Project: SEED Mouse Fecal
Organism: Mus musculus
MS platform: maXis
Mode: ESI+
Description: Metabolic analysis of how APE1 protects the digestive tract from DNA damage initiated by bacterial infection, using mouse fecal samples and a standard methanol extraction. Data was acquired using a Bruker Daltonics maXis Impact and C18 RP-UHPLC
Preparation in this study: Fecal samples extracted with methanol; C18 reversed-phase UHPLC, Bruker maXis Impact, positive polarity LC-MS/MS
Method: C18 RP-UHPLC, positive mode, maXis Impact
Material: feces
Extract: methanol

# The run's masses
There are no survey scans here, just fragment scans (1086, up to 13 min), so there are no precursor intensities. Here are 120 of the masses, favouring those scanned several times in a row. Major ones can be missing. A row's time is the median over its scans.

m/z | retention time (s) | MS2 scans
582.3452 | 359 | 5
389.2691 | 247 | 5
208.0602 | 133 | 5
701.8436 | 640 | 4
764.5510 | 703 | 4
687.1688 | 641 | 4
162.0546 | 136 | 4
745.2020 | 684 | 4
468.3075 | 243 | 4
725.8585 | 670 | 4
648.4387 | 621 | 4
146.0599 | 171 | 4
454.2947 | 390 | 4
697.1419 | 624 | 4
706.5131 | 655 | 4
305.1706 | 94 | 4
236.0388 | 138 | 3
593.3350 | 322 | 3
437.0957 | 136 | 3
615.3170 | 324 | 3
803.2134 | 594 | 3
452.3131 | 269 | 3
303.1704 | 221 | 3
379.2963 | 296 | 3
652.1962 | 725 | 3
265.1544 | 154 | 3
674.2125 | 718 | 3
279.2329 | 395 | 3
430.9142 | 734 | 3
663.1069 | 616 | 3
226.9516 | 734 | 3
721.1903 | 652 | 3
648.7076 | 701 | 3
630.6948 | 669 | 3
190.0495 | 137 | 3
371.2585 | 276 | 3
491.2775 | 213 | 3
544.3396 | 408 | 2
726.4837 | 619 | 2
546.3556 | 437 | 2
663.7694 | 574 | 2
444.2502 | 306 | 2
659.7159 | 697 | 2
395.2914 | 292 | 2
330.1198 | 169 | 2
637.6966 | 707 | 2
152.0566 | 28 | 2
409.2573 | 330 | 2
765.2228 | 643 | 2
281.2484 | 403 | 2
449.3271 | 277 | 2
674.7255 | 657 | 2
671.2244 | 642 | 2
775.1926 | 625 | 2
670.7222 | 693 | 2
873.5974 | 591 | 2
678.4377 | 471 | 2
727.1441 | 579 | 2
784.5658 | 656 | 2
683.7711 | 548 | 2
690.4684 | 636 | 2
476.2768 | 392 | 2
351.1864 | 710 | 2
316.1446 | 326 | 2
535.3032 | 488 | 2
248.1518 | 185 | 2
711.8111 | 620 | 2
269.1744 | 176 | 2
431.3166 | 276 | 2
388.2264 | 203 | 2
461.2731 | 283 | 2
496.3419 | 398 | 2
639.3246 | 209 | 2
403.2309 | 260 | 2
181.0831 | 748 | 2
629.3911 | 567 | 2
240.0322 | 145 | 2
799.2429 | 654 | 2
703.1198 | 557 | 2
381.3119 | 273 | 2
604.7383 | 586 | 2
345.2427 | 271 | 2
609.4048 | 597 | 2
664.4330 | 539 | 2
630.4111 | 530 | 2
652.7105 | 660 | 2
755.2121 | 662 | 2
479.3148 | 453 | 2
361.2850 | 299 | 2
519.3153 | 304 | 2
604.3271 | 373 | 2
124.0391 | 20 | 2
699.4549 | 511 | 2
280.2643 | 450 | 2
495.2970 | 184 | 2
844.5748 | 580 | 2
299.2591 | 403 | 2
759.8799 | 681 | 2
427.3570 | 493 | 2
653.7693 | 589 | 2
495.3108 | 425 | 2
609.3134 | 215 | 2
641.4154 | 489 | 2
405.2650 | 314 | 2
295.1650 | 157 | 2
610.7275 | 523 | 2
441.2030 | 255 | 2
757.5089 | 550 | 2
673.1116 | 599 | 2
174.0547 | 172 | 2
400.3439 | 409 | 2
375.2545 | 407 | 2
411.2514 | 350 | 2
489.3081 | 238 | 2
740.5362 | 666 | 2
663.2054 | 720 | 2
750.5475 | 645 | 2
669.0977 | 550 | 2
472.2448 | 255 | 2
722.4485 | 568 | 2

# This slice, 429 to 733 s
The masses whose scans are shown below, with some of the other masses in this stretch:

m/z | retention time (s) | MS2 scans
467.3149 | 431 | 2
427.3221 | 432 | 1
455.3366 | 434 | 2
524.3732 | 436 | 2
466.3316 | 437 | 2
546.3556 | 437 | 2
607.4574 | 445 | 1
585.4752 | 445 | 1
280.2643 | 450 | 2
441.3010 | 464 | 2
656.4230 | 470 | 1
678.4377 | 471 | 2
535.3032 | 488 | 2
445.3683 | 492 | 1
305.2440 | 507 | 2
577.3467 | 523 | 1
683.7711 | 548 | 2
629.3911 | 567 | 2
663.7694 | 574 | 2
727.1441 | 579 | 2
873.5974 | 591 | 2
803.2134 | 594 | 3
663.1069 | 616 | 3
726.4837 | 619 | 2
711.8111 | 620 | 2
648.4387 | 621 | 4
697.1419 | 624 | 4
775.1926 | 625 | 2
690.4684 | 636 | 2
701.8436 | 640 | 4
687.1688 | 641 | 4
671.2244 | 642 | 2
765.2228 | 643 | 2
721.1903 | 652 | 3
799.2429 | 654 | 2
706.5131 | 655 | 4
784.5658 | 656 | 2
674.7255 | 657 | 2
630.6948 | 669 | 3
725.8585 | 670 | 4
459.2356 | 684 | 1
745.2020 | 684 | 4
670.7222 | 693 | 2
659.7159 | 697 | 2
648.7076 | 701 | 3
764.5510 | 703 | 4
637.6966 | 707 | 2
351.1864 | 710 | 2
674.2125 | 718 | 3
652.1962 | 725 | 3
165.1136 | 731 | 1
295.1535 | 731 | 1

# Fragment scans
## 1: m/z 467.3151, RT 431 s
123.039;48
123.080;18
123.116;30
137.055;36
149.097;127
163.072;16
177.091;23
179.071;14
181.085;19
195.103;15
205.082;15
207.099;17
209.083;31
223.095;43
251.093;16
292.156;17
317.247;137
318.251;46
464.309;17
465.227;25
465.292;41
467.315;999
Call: Likely formula C28H44O4 ([M+Na]+, ion C28H44NaO4+). This ion alone may not settle the call. Estimated probability 0.80.
Annotated peaks: 123.080: C8H11O+; 149.097: C10H13O+; 163.072: C8H12NaO2+; 177.091: C11H13O2+; 179.071: C10H11O3+; 195.103: C11H15O3+; 207.099: C10H16NaO3+; 209.083: C11H13O4+; 467.315: C28H44NaO4+ precursor

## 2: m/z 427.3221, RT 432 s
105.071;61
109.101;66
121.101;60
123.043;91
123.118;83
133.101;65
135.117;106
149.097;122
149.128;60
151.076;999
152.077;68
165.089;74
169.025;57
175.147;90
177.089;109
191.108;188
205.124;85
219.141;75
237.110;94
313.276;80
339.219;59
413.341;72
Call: Ion formula C28H43O3+; adduct and structure open. This scan alone may not settle the call. Estimated probability 0.94.
Annotated peaks: 105.071: C8H9+; 109.101: C8H13+; 121.101: C9H13+; 123.118: C9H15+; 133.101: C10H13+; 135.117: C10H15+; 149.097: C10H13O+; 151.076: C9H11O2+; 175.147: C13H19+; 191.108: C12H15O2+; 205.124: C13H17O2+; 313.276: C19H37O3+

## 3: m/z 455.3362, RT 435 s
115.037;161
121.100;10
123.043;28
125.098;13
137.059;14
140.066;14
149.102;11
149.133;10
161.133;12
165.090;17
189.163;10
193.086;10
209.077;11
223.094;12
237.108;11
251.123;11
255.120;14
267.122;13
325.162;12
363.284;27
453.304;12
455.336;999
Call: Tentative composition C24H48NaO6+. This scan alone may not settle the call. Estimated probability 0.76.
Annotated peaks: 115.037: C3H8NaO3+; 125.098: C8H13O+; 149.133: C11H17+; 161.133: C12H17+; 255.120: C11H20NaO5+; 363.284: C21H40NaO3+ (C3H8O3 lost); 455.336: C24H48NaO6+ precursor

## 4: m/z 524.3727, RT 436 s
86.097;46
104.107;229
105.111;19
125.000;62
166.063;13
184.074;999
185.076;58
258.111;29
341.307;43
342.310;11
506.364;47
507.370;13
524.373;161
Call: Lipid: LPC 18:0 (C26H54NO7P, [M+H]+).
Annotated peaks: 86.097: C5H12N+; 104.107: C5H14NO+; 125.000: C2H6O4P+; 184.074: C5H15NO4P+; 341.307: C21H41O3+; 506.364: C26H53NO6P+ (H2O lost); 524.373: C26H55NO7P+ precursor

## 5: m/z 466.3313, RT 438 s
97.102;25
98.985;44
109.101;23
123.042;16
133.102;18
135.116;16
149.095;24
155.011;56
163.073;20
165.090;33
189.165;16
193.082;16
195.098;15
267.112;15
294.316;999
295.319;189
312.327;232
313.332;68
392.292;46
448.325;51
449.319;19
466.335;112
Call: Likely formula C23H48NO6P ([M+H]+, ion C23H49NO6P+). Estimated probability 0.97.
Possible structures for C23H48NO6P [M+H]+ (probability): CCCCCCCCC=CCCCCCCCCNCCOP(=O)(O)OCC(O)CO (in silico) 9%; other 91%
Annotated peaks: 98.985: H4O4P+; 294.316: C20H40N+; 312.327: C20H42NO+; 392.292: C20H43NO4P+ (C3H6O2 lost); 466.335: C23H49NO6P+ precursor

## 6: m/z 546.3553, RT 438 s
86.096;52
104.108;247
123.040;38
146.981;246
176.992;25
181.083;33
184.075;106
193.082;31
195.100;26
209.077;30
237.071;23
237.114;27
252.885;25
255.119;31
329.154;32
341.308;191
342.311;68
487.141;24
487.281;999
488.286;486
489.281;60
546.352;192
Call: Elutes with scan 4, and together they fit one molecule, C26H54NO7P, as [M+H]+ there and [M+Na]+ here. Level 3: C26H54NO7P | [M+Na]+ | LPC 18:0 or isomer.
Annotated peaks: 86.096: C5H12N+; 104.108: C5H14NO+; 146.981: C2H5NaO4P+; 487.281: C23H45NaO7P+ (C3H9N lost); 546.352: C26H54NNaO7P+ precursor

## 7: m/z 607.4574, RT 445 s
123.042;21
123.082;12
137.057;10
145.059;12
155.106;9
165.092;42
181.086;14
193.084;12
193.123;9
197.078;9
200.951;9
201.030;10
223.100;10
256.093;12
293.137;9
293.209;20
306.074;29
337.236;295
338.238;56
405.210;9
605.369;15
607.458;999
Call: Tentative composition C34H64NaO7+. This scan alone may not settle the call. Estimated probability 0.75.
Annotated peaks: 123.042: C5H8NaO2+; 165.092: C10H13O2+; 181.086: C10H13O3+; 607.458: C34H64NaO7+ precursor

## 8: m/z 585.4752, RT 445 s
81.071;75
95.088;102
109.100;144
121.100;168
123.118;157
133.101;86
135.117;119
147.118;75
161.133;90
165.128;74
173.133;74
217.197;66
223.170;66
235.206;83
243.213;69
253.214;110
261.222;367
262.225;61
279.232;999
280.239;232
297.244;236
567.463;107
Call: Tentative composition C34H65O7+.
Annotated peaks: 81.071: C6H9+; 109.100: C8H13+; 121.100: C9H13+; 123.118: C9H15+; 133.101: C10H13+; 135.117: C10H15+; 147.118: C11H15+; 161.133: C12H17+; 165.128: C11H17O+; 173.133: C13H17+; 217.197: C16H25+; 223.170: C14H23O2+; 235.206: C16H27O+; 243.213: C18H27+; 261.222: C18H29O+; 279.232: C18H31O2+; 297.244: C18H33O3+; 567.463: C34H63O6+ (H2O lost)

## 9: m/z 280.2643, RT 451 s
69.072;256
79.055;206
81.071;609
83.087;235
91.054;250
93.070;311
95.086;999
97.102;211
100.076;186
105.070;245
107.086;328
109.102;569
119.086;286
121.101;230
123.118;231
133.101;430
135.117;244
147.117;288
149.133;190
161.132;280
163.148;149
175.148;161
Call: Likely the lipid FA 18:2 amide (C18H33NO, [M+H]+). Estimated probability 0.76.
Annotated peaks: 79.055: C6H7+; 81.071: C6H9+; 83.087: C6H11+; 91.054: C7H7+; 93.070: C7H9+; 95.086: C7H11+; 97.102: C7H13+; 100.076: C5H10NO+; 105.070: C8H9+; 107.086: C8H11+; 109.102: C8H13+; 119.086: C9H11+; 121.101: C9H13+; 123.118: C9H15+; 133.101: C10H13+; 135.117: C10H15+; 147.117: C11H15+; 149.133: C11H17+; 163.148: C12H19+

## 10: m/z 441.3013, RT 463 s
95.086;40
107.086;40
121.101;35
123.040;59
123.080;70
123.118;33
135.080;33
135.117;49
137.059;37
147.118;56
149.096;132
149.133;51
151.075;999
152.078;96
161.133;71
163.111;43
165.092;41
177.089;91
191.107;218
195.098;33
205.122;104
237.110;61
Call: Ion formula C28H41O4+; adduct and structure open. Estimated probability 0.99.
Possible structures for C28H40O4 [M+H]+ (probability): 13'-carboxy-gamma-tocotrienol, CC(=CCCC(C)=CCCC1(C)CCc2cc(O)c(C)c(C)c2O1)CCC=C(C)C(=O)O 32%; CC(=CCCC(C)=CCCC1(C)CCc2c(C)c(O)cc(C)c2O1)CCC=C(C)C(=O)O 5%; other 63%
Annotated peaks: 107.086: C8H11+; 123.080: C8H11O+; 135.117: C10H15+; 147.118: C11H15+; 149.096: C10H13O+; 149.133: C11H17+; 151.075: C9H11O2+; 161.133: C12H17+; 163.111: C11H15O+; 165.092: C10H13O2+; 191.107: C12H15O2+; 205.122: C13H17O2+

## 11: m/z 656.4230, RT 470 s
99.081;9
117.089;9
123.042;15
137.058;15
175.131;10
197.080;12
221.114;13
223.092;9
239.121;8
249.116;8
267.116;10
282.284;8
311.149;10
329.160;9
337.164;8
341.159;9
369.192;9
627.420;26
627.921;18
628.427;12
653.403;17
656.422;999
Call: Mass differences fit CO to 628.427.

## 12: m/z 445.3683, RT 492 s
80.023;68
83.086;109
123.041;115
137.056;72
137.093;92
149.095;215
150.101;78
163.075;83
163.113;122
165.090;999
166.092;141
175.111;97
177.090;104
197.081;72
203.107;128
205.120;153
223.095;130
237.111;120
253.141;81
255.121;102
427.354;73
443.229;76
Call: Ion formula C29H49O3+; adduct and structure open. Estimated probability 0.94.
Possible structures for C29H48O3 [M+H]+ (probability): Cc1c(C)c2c(c(C)c1O)CC(=O)C(C)(CCCC(C)CCCC(C)CCCC(C)C)O2 6%; Cc1c(C)c2c(c(C)c1O)CCC(C)(CCCC(C)CCCC(C)CCCC1(C)CO1)O2 (in silico) 4%; other 90%
Annotated peaks: 83.086: C6H11+; 149.095: C10H13O+; 163.075: C10H11O2+; 163.113: C11H15O+; 165.090: C10H13O2+; 175.111: C12H15O+; 177.090: C11H13O2+; 203.107: C13H15O2+

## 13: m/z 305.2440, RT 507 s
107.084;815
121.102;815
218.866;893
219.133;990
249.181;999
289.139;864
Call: Tentative composition C18H34NaO2+. This ion alone may not settle the call.

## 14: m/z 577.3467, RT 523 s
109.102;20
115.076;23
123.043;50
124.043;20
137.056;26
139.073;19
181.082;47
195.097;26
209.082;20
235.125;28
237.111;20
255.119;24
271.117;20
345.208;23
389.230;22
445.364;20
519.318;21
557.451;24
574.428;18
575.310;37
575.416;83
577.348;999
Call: By mass alone: 109.102 C8H13+.

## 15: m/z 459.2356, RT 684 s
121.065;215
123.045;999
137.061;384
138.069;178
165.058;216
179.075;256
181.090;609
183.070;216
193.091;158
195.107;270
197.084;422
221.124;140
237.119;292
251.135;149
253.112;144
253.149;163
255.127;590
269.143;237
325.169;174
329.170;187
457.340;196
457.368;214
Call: By mass alone: 123.045 C7H7O2+.

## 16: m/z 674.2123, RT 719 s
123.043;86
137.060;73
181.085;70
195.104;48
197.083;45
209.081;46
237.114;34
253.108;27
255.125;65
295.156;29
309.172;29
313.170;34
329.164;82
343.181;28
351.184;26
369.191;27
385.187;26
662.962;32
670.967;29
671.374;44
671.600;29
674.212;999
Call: Tentative formulas, best first: C32H36NO15+, score 0.15; C25H40NO20+, score 0.14.

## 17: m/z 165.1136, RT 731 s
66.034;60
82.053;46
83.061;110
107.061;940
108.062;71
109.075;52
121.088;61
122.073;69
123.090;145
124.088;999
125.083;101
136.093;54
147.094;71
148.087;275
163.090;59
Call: Ion formula C8H13N4+; adduct and structure open. Estimated probability 1.00.
Annotated peaks: 66.034: C4H4N+ (C4H9N3 lost); 83.061: C4H7N2+ (C4H6N2 lost); 107.061: C6H7N2+ (C2H6N2 lost); 109.075: C6H9N2+ (C2H4N2 lost); 122.073: C6H8N3+ (C2H5N lost); 124.088: C6H10N3+ (C2H3N lost); 125.083: C5H9N4+ (C3H4 lost); 148.087: C8H10N3+ (NH3 lost)

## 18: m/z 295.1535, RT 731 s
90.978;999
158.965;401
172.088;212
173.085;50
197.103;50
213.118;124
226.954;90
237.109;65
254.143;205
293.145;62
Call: Likely inorganic or metal-containing ion. Estimated probability 0.80.

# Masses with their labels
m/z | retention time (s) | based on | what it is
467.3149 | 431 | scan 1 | probably C28H44O4 [M+Na]+
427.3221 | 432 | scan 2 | probably C28H43O3+
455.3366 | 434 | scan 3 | tentatively C24H48NaO6+
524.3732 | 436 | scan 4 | LPC 18:0, C26H54NO7P [M+H]+
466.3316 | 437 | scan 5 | probably C23H48NO6P [M+H]+
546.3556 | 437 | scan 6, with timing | probably [M+Na]+ of the molecule that gives 524.3732 (LPC 18:0)
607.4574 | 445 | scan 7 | tentatively C34H64NaO7+
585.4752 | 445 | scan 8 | tentatively C34H65O7+
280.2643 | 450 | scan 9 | likely FA 18:2 amide, C18H33NO [M+H]+
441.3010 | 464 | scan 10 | C28H41O4+
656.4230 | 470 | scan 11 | unlabelled
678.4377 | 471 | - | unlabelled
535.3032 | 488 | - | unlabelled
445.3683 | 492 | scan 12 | C29H49O3+
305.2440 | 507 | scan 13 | tentatively C18H34NaO2+
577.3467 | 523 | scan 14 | unlabelled
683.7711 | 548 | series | likely a PEG-type polymer or detergent, one of a series with steps of C2H4O
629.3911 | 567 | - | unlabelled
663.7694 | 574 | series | likely a PEG-type polymer or detergent, one of a series with steps of C2H4O
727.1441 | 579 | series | likely a PEG-type polymer or detergent, one of a series with steps of C2H4O
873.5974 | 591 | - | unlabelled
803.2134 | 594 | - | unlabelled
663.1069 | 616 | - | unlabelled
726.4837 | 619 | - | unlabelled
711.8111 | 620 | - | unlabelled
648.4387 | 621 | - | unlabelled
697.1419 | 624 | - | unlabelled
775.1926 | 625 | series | likely a PEG-type polymer or detergent, one of a series with steps of C2H4O
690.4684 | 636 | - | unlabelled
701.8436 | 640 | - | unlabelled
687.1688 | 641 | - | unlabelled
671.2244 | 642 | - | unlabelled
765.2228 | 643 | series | likely a PEG-type polymer or detergent, one of a series with steps of C2H4O
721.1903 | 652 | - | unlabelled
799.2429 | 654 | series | likely a PEG-type polymer or detergent, one of a series with steps of C2H4O
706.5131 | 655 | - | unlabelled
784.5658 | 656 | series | likely a PEG-type polymer or detergent, one of a series with steps of C2H4O
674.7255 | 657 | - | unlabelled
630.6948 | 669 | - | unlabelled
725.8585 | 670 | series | likely a PEG-type polymer or detergent, one of a series with steps of C2H4O
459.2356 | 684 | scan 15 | unlabelled
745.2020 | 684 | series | likely a PEG-type polymer or detergent, one of a series with steps of C2H4O
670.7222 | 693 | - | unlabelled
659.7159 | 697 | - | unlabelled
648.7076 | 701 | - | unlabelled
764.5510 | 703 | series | likely a PEG-type polymer or detergent, one of a series with steps of C2H4O
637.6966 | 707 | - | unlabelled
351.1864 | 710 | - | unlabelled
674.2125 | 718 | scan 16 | unlabelled
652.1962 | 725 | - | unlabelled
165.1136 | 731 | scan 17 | C8H13N4+
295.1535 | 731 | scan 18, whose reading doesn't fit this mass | unlabelled

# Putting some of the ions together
- At 436 s, 2 masses probably come from one molecule, LPC 18:0 (C26H54NO7P): 524.3732 [M+H]+ and 546.3556 [M+Na]+.